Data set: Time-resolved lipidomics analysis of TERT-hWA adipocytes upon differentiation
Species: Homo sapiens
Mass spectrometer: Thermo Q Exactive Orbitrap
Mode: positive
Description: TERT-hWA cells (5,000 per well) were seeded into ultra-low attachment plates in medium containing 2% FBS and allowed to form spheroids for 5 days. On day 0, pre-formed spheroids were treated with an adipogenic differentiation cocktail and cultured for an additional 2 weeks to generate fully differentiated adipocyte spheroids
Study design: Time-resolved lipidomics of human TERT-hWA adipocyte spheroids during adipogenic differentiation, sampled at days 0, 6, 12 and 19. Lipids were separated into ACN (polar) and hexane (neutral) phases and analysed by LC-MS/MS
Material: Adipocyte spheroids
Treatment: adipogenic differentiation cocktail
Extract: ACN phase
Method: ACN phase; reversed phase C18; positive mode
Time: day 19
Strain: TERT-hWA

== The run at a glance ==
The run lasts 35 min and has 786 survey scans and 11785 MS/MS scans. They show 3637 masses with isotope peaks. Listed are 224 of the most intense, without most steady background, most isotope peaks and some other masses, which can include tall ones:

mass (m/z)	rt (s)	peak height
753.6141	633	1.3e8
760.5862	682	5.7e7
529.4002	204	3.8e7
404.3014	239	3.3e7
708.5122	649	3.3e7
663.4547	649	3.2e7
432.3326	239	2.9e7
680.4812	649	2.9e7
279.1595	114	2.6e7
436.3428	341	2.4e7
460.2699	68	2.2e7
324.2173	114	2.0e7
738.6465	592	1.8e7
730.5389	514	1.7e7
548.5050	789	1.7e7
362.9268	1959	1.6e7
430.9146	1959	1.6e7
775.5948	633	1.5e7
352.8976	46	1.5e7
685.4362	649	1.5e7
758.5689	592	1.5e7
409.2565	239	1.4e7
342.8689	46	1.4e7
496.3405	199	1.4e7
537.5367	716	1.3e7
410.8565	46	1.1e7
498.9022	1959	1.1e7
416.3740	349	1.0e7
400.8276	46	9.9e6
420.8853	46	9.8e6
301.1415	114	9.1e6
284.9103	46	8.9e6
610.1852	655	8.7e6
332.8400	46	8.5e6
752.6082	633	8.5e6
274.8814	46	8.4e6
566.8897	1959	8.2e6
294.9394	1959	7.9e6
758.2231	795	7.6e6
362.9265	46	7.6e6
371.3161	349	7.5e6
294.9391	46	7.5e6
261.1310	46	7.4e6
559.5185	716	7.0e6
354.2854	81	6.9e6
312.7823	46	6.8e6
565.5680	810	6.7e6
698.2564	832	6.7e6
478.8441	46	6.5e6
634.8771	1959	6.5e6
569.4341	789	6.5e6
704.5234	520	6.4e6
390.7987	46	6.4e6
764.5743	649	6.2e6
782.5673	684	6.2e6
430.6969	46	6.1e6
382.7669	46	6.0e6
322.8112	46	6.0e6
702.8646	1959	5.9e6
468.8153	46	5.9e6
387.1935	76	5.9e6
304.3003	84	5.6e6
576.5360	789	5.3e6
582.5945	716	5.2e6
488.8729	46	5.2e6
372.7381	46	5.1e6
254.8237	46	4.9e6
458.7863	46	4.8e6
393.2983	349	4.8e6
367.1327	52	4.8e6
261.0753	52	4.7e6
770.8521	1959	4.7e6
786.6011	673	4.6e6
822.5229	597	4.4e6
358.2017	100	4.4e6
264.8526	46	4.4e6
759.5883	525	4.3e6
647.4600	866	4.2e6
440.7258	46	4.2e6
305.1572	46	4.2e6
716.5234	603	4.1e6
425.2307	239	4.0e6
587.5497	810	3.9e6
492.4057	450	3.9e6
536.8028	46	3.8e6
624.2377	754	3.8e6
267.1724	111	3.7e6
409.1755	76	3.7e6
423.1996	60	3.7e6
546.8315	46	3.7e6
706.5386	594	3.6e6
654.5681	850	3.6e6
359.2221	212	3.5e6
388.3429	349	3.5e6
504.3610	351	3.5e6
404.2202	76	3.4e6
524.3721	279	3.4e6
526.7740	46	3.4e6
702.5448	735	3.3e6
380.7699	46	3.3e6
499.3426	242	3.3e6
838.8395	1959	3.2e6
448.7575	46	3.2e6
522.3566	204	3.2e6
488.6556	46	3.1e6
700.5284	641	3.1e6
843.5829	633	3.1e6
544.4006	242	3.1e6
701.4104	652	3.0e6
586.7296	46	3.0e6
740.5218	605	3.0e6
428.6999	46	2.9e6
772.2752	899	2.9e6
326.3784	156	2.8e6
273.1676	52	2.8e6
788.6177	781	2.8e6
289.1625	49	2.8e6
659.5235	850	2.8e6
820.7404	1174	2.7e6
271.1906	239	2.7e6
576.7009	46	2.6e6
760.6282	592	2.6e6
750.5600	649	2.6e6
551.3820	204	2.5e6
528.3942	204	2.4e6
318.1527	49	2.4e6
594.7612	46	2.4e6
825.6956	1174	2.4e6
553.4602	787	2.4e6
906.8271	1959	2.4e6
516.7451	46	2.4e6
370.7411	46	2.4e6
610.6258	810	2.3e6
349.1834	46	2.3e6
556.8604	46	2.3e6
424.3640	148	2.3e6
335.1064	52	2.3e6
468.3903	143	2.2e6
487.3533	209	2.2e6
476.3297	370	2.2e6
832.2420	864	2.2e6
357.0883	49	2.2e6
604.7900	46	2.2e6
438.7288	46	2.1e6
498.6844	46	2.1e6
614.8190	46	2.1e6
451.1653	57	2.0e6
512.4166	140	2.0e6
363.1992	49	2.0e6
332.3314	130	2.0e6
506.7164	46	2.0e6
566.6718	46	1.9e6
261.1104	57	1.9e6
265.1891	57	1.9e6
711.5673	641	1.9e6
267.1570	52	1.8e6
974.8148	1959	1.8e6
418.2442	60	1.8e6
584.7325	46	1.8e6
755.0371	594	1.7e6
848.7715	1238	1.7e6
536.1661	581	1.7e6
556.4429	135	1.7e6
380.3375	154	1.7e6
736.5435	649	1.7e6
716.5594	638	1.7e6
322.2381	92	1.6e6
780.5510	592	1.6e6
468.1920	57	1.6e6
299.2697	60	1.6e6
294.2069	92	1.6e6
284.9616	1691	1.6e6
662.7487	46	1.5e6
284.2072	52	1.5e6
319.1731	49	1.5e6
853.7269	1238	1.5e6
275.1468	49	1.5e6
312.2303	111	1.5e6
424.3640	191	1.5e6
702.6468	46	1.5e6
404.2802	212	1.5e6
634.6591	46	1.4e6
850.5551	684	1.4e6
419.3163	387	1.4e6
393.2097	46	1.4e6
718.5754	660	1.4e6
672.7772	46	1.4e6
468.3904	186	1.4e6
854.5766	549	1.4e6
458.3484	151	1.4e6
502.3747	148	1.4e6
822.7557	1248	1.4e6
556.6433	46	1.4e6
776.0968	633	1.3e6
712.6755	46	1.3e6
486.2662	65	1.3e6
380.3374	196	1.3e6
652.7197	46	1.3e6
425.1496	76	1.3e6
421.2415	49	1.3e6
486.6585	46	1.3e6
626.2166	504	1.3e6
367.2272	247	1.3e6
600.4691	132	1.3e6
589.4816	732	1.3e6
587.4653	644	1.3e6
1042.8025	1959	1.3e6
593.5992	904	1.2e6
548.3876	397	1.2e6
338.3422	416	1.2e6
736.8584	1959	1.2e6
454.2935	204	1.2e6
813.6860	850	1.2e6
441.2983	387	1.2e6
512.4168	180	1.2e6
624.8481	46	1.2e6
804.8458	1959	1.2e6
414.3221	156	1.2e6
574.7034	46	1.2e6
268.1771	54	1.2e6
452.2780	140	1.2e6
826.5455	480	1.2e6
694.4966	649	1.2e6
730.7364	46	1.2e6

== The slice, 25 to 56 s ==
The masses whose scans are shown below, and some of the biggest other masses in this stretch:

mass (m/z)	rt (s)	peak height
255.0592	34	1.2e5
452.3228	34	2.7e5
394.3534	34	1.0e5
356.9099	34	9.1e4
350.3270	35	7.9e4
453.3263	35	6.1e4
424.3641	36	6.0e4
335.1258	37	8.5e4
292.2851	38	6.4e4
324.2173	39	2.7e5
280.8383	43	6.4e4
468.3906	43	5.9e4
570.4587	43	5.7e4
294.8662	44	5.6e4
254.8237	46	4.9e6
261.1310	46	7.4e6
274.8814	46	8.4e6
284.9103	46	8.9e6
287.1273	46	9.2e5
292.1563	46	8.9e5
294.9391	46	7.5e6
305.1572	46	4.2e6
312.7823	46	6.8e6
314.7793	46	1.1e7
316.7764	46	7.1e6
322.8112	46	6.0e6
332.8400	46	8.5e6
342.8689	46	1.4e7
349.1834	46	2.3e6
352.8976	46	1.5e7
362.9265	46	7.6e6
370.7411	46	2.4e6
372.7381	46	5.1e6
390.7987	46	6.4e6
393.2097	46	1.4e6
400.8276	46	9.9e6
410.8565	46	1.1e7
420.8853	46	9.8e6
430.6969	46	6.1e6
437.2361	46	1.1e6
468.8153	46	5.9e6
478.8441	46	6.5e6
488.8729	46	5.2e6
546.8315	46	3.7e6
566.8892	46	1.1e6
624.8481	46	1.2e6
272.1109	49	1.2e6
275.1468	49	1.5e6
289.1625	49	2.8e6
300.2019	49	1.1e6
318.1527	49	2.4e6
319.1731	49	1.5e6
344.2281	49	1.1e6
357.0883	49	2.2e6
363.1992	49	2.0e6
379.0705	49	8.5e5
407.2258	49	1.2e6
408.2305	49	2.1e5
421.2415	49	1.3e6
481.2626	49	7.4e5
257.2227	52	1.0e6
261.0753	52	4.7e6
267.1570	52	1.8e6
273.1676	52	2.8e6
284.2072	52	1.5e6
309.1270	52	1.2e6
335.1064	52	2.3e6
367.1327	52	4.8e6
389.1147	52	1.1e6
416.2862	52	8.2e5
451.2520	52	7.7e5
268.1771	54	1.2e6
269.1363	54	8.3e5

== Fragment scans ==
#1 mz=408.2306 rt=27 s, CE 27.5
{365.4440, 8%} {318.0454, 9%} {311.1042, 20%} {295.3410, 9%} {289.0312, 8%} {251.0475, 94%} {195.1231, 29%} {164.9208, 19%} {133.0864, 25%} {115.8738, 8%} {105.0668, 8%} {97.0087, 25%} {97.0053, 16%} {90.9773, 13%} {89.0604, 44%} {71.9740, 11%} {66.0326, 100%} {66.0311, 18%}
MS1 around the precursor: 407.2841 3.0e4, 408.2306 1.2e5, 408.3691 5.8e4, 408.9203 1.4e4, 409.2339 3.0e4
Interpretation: By mass alone: 133.0864 C6H13O3+, 89.0604 C4H9O2+. No formula scored well. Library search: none.

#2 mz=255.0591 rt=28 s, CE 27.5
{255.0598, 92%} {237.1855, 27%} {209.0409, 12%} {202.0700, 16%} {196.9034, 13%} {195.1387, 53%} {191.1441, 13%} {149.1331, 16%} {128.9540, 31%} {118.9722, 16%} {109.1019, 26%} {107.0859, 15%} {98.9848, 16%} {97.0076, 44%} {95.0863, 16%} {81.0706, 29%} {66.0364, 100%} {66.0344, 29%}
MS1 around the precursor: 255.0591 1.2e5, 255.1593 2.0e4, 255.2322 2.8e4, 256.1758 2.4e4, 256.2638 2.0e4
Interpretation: By mass alone: 66.0344 C4H4N+. No formula scored well. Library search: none.

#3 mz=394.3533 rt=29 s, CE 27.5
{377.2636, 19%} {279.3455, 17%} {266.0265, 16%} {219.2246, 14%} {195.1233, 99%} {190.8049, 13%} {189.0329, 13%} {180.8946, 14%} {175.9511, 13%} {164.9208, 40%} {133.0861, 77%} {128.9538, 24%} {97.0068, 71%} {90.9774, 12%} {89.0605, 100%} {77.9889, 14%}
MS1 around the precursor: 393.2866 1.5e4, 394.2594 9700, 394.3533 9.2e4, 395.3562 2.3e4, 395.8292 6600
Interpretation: Ion formula probably C21H48NO5+.

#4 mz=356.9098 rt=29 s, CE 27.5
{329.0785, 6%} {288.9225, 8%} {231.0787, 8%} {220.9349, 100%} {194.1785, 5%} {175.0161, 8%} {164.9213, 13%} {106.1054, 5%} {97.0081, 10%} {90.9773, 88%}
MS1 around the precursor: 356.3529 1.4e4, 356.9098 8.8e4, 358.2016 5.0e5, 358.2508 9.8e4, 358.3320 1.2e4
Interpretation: Reads as inorganic or metal-containing ion. A better scan would help confirm this.

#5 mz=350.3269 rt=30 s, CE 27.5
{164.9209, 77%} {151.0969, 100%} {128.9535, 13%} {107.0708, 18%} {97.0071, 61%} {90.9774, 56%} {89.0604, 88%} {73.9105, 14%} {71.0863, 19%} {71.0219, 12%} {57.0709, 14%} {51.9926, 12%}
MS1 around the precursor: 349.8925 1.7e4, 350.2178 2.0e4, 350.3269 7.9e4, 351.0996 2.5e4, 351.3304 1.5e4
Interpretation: Composition C19H44NO4+; not identified further. A better scan would help confirm this. Much of the strong signal is not assigned to this ion. The spectrum may be mixed.

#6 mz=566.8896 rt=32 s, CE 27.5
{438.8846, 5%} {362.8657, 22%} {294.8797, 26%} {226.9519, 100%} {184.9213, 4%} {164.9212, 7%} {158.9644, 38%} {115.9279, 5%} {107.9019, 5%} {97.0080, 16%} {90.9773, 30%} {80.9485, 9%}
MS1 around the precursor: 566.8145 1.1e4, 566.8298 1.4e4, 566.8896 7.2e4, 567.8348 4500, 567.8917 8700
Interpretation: Reads as salt cluster ion.

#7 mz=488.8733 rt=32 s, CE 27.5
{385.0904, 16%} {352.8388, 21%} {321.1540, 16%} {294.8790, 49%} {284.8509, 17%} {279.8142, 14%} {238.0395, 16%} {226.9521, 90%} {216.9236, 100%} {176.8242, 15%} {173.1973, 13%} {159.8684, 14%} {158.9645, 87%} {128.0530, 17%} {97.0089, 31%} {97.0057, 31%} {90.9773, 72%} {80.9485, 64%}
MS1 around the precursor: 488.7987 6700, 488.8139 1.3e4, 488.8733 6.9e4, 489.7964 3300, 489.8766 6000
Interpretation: Reads as inorganic or metal-containing ion.

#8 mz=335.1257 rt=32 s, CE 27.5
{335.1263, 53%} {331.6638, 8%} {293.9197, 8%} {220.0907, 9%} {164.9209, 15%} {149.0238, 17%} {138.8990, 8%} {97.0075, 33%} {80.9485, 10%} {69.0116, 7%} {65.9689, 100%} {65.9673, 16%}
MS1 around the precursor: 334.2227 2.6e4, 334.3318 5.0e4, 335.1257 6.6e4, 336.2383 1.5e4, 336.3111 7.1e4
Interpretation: Composition C19H20NaO4+; not identified further. Another ion of the same compound would help confirm this. Much of the strong signal is not assigned to this ion.

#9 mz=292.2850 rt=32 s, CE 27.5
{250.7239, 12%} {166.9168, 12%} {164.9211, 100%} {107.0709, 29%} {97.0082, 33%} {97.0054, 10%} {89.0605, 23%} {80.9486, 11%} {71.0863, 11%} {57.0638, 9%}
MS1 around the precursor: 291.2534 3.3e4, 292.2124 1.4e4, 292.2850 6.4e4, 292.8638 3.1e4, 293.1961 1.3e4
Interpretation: Ion formula probably C16H38NO3+. Much of the strong signal is not assigned to this ion.

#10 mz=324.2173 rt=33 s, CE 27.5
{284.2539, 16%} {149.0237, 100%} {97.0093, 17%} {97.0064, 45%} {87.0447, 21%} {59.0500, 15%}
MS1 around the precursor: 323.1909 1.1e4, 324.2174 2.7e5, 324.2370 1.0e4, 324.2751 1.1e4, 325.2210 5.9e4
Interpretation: C18H30NO4+; most likely C18H26O4 as [M+NH4]+. No structure assigned.
Peaks: 149.0237: C8H5O3+ | 87.0447: C4H7O2+ | 59.0500: C3H7O+
Possible structures for C18H26O4 [M+NH4]+ (probability): 2-O-heptyl 1-O-propyl benzene-1,2-dicarboxylate, CCCCCCCOC(=O)c1ccccc1C(=O)OCCC: 0.11 | 2-O-heptan-2-yl 1-O-propyl benzene-1,2-dicarboxylate, CCCCCC(C)OC(=O)c1ccccc1C(=O)OCCC: 0.06 | CCCOC(=O)c1ccccc1C(=O)OC(C(C)C)C(C)C: 0.04 | 2-O-heptan-3-yl 1-O-propyl benzene-1,2-dicarboxylate, CCCCC(CC)OC(=O)c1ccccc1C(=O)OCCC: 0.04 | CCCOC(=O)c1ccccc1C(=O)OC(C)CCC(C)C: 0.03 | none of these: 0.72

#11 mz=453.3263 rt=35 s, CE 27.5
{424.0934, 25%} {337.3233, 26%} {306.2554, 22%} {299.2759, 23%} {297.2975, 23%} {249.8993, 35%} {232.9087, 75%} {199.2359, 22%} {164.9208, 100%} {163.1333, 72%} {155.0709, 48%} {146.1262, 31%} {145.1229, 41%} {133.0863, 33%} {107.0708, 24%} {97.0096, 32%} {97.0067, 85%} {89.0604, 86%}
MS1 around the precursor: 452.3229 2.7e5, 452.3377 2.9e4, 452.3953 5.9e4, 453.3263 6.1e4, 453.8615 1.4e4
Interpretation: Composition C22H46NO8+; not identified further. The selected precursor is its M+1 isotope peak.

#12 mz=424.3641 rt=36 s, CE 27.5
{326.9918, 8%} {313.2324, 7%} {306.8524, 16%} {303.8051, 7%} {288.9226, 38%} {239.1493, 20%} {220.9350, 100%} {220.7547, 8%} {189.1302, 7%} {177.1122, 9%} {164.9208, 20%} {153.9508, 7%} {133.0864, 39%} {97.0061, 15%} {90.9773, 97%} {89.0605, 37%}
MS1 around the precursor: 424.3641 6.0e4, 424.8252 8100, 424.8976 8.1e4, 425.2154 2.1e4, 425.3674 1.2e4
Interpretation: Ion formula probably C22H50NO6+. Much of the strong signal is not assigned to this ion.

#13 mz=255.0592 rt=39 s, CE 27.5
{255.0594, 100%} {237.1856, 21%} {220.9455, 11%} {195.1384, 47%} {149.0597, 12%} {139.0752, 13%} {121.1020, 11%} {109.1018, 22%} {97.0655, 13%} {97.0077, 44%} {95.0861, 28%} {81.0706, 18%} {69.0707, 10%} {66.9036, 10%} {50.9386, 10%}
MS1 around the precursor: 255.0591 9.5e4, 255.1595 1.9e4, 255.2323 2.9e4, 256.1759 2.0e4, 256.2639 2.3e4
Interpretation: No formula scored well. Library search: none.

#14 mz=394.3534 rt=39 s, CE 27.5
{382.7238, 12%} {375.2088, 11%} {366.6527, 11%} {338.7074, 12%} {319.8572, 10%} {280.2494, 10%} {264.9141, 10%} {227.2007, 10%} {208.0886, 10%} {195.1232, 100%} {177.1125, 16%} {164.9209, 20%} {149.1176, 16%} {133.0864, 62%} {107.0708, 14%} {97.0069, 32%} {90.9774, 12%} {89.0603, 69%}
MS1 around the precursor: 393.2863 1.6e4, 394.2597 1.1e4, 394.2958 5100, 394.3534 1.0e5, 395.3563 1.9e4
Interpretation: C21H48NO5+; most likely C21H44O5 as [M+NH4]+. No structure assigned. A better scan would help confirm this.
Peaks: 195.1232: C8H19O5+ | 149.1176: C7H17O3+ | 107.0708: C4H11O3+
Possible structures for C21H44O5 [M+NH4]+ (probability): 2-[2-[2-(2-tridecoxyethoxy)ethoxy]ethoxy]ethanol, CCCCCCCCCCCCCOCCOCCOCCOCCO: 0.18 | CCCCCCCCCCCC(C)OCCOCCOCCOCCO (in silico): 0.03 | none of these: 0.79

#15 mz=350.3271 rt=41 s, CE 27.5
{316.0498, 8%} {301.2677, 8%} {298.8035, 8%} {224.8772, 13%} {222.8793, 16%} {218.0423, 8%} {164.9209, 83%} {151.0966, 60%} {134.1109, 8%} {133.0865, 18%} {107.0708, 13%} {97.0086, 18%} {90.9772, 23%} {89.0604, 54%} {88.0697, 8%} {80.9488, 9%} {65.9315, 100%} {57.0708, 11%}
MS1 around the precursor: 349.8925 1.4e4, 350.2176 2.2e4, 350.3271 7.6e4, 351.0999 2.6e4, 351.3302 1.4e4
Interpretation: Composition C19H44NO4+; not identified further. Much of the strong signal is not assigned to this ion. The spectrum may be mixed.

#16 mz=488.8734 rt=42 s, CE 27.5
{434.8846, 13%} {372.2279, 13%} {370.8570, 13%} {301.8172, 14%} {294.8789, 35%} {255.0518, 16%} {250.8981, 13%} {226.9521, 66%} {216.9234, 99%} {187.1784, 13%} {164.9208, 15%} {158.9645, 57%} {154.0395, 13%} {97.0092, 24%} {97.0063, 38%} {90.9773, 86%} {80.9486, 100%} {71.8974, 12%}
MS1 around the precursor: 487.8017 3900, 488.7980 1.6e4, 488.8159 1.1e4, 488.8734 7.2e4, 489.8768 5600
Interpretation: Reads as inorganic or metal-containing ion.

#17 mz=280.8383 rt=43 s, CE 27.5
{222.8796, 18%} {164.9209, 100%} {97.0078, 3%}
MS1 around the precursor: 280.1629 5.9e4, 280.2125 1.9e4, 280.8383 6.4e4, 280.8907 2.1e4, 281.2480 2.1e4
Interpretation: Reads as inorganic or metal-containing ion. The spectrum may be mixed.

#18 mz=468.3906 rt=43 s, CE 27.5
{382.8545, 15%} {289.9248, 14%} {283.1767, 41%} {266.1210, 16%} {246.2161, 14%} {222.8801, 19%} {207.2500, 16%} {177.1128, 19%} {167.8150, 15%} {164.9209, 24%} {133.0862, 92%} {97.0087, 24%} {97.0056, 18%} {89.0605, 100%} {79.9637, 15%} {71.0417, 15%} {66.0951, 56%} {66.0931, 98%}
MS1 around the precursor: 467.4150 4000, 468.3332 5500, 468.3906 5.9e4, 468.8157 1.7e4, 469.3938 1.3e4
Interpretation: Ion formula probably C24H54NO7+. A better scan would help confirm this. Much of the strong signal is not assigned to this ion.

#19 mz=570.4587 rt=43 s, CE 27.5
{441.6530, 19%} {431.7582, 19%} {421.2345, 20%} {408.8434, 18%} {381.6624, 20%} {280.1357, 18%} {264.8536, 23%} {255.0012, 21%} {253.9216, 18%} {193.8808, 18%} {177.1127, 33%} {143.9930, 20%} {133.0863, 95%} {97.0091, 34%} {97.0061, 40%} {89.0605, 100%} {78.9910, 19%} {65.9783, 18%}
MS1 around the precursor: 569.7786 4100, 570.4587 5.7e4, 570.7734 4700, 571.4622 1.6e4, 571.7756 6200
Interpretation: Ion formula probably C29H64NO9+. A better scan would help confirm this.

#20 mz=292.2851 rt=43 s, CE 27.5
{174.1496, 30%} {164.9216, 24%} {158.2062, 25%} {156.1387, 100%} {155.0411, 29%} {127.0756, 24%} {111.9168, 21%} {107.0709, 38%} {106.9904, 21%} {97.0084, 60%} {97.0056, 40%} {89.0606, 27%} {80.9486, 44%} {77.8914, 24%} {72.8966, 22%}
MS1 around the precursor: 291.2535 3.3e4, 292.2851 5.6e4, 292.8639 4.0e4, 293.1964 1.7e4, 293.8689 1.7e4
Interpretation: Composition C16H38NO3+; not identified further. A better scan would help confirm this. The spectrum may be mixed.

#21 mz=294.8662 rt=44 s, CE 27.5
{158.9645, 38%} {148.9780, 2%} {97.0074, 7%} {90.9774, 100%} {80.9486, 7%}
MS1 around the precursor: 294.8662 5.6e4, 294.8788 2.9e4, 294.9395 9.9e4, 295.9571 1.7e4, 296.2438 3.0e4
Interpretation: Reads as inorganic or metal-containing ion. The spectrum may be mixed.

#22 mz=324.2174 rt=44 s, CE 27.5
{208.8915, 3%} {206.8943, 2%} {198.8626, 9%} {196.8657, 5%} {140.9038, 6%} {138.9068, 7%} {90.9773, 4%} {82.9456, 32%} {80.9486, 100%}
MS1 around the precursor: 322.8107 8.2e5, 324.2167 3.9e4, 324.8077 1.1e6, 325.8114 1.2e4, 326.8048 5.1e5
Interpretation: Ion formula probably C18H30NO4+. Much of the strong signal is not assigned to this ion.

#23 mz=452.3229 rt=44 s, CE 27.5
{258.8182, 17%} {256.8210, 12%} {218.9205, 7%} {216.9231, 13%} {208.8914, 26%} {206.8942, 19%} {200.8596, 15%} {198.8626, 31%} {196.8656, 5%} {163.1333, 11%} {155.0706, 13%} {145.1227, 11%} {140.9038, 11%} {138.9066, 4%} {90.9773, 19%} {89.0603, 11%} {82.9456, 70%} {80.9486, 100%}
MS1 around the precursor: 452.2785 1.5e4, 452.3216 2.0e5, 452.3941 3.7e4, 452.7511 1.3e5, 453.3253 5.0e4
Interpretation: Composition C22H46NO8+; not identified further. A better scan would help confirm this. Much of the strong signal is not assigned to this ion. The spectrum may be mixed.

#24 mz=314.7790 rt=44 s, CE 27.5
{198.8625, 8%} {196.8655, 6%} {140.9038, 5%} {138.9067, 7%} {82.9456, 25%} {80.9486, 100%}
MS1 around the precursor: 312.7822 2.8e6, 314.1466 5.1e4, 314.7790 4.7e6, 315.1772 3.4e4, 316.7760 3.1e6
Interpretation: Reads as inorganic or metal-containing ion.

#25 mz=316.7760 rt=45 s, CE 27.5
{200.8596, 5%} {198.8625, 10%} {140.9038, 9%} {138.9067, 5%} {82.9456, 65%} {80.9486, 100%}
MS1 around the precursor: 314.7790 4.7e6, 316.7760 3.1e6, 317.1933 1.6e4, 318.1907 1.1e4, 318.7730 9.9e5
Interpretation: Reads as inorganic or metal-containing ion.

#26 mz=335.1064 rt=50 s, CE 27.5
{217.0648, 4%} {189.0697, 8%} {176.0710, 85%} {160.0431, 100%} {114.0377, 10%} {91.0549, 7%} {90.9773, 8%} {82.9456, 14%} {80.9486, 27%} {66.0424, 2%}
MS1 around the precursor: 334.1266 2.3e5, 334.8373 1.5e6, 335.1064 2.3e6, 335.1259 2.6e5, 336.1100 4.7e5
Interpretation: Neutral formula C16H18N2O4S ([M+H]+); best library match Penicillin G, SMILES CC1(C)SC2C(NC(=O)Cc3ccccc3)C(=O)N2C1C(=O)O.
Peaks: 217.0648: C8H13N2O3S+ (piece *NC1C(=O)N2C1SC(C)(C)C2C(=O)O) | 176.0710: C10H10NO2+ | 160.0431: C6H10NO2S+ | 114.0377: C5H8NS+ | 91.0549: C7H7+ benzyl/tropylium

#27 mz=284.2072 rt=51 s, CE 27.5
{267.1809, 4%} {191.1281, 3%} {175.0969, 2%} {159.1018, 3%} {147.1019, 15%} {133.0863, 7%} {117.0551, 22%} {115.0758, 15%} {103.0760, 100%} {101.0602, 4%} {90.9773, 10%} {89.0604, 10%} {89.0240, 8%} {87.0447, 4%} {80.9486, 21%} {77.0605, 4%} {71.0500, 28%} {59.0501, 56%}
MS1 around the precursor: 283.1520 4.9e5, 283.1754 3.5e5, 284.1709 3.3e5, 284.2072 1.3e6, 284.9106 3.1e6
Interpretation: C12H30NO6+; most likely C12H26O6 as [M+NH4]+. No structure assigned.
Peaks: 267.1809: C12H27O6+ (NH3 lost) | 147.1019: C7H15O3+ | 133.0863: C6H13O3+ | 117.0551: C5H9O3+ | 115.0758: C6H11O2+ | 103.0760: C5H11O2+ | 89.0604: C4H9O2+ | 89.0240: C3H5O3+ | 71.0500: C4H7O+ | 59.0501: C3H7O+
Possible structures for C12H26O6 [M+NH4]+ (probability): 2,5,8,11,14,17-Hexaoxaoctadecane, COCCOCCOCCOCCOCCOC: 0.21 | none of these: 0.79

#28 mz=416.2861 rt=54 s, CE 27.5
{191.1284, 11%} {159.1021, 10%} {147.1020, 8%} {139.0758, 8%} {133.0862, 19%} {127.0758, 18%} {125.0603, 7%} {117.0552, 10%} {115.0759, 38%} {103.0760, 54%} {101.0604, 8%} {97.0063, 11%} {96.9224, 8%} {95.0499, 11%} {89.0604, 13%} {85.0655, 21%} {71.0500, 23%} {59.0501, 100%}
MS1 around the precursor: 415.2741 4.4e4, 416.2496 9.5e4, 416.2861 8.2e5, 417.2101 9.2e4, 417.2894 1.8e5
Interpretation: C18H42NO9+; most likely C18H38O9 as [M+NH4]+. No structure assigned.
Peaks: 191.1284: C9H19O4+ | 159.1021: C8H15O3+ | 147.1020: C7H15O3+ | 139.0758: C8H11O2+ | 133.0862: C6H13O3+ | 127.0758: C7H11O2+ | 125.0603: C7H9O2+ | 117.0552: C5H9O3+ | 115.0759: C6H11O2+ | 103.0760: C5H11O2+ | 101.0604: C5H9O2+ | 95.0499: C6H7O+ | 89.0604: C4H9O2+ | 85.0655: C5H9O+ | 71.0500: C4H7O+ | 59.0501: C3H7O+
Possible structures for C18H38O9 [M+NH4]+ (probability): COCC(OC)C(OC)C(OC)C(OC)C(OC)C(OC)C(COC)OC (in silico): 0.11 | COCC(OC)C(OC)C(COC)OC(COC)C(OC)C(COC)OC (in silico): 0.03 | none of these: 0.86

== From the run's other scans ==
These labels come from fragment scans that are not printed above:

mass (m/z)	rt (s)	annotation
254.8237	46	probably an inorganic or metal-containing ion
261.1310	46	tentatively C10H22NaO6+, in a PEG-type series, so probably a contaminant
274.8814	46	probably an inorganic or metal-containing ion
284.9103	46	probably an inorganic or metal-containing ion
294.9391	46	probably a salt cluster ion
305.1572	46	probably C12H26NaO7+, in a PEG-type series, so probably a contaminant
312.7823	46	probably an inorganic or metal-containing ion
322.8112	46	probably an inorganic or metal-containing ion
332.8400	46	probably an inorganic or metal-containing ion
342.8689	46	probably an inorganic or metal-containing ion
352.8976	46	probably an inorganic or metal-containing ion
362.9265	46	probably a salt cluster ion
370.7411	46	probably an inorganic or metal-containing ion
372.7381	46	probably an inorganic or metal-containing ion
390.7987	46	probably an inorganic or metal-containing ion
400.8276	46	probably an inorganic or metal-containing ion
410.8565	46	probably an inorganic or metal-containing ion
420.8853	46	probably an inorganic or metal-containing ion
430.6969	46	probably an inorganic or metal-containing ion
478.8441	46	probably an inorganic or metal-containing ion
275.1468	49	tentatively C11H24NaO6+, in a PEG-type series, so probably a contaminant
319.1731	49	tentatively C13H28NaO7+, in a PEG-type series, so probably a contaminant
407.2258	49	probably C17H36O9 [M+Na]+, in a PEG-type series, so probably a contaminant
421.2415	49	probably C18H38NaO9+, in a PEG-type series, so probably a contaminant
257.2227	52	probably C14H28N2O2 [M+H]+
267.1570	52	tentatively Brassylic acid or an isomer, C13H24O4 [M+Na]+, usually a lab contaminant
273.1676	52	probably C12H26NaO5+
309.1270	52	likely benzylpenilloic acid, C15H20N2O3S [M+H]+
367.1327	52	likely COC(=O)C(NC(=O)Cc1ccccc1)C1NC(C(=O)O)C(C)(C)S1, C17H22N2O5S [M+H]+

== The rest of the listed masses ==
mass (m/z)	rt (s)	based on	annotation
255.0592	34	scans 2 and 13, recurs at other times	unknown (perhaps background, or a peak's tail)
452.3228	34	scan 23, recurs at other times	probably C22H46NO8+ (the spectrum may be mixed) (perhaps background, or a peak's tail)
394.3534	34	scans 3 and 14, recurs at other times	probably C21H44O5 [M+NH4]+ (perhaps background, or a peak's tail)
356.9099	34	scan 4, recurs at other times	probably an inorganic or metal-containing ion (perhaps background, or a peak's tail)
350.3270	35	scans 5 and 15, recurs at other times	probably C19H44NO4+ (the spectrum may be mixed) (perhaps background, or a peak's tail)
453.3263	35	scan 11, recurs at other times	perhaps an isotope peak of C22H46NO8+ (perhaps background, or a peak's tail)
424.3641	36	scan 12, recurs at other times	tentatively C22H50NO6+ (the spectrum may be mixed) (perhaps background, or a peak's tail)
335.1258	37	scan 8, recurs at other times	probably C19H20NaO4+ (the spectrum may be mixed) (perhaps background, or a peak's tail)
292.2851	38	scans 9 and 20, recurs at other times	tentatively C16H38NO3+ (the spectrum may be mixed) (perhaps background, or a peak's tail)
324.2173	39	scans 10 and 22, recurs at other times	probably C18H26O4 [M+NH4]+ (perhaps background, or a peak's tail)
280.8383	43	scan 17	probably an inorganic or metal-containing ion
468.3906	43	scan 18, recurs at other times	tentatively C24H54NO7+ (the spectrum may be mixed) (perhaps background, or a peak's tail)
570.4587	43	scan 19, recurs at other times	tentatively C29H64NO9+ (perhaps background, or a peak's tail)
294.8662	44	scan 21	probably an inorganic or metal-containing ion
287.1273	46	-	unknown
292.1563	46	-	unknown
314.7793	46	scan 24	probably an inorganic or metal-containing ion
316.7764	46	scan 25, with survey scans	probably an isotope peak of 314.7793
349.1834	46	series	probably an ethoxylated polymer, one of a series with steps of C2H4O
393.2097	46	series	probably an ethoxylated polymer, one of a series with steps of C2H4O
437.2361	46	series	probably an ethoxylated polymer, one of a series with steps of C2H4O
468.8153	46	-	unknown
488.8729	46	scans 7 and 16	probably an inorganic or metal-containing ion
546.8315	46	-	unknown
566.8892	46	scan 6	probably a salt cluster ion
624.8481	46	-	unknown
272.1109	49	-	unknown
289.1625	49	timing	probably [M+Na]+ of the molecule that gives 284.2072 (C12H26O6), in a PEG-type series, so probably a contaminant
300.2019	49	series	probably an ethoxylated polymer, one of a series with steps of C2H4O
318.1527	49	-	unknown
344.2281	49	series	probably an ethoxylated polymer, one of a series with steps of C2H4O
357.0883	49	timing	probably [M+Na]+ of the molecule that gives 335.1064 (putatively Penicillin G)
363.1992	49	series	probably an ethoxylated polymer, one of a series with steps of C2H4O
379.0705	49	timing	probably [M+2Na-H]+ of the molecule that gives 335.1064 (putatively Penicillin G)
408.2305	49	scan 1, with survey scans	probably an isotope peak of 407.2258
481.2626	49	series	probably an ethoxylated polymer, one of a series with steps of C2H4O
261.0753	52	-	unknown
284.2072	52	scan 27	probably C12H26O6 [M+NH4]+, in a PEG-type series, so probably a contaminant
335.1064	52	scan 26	putatively Penicillin G, C16H18N2O4S [M+H]+
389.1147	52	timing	probably [M+Na]+ of the molecule that gives 367.1327 (C17H22N2O5S)
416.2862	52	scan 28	probably C18H38O9 [M+NH4]+, in a PEG-type series, so probably a contaminant
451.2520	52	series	probably an ethoxylated polymer, one of a series with steps of C2H4O
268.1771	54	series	probably an ethoxylated polymer, one of a series with steps of C2H4O
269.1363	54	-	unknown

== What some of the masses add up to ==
- At 52 s, 3 masses probably come from one molecule, putatively Penicillin G (C16H18N2O4S): 335.1064 [M+H]+, 357.0883 [M+Na]+ and 379.0705 [M+2Na-H]+.
- At 52 s, 2 masses probably come from one molecule, likely COC(=O)C(NC(=O)Cc1ccccc1)C1NC(C(=O)O)C(C)(C)S1 (C17H22N2O5S): 367.1327 [M+H]+ and 389.1147 [M+Na]+.
- At 52 s, 2 masses probably come from one molecule, C12H26O6, in a PEG-type series, so probably a contaminant: 284.2072 [M+NH4]+ and 289.1625 [M+Na]+.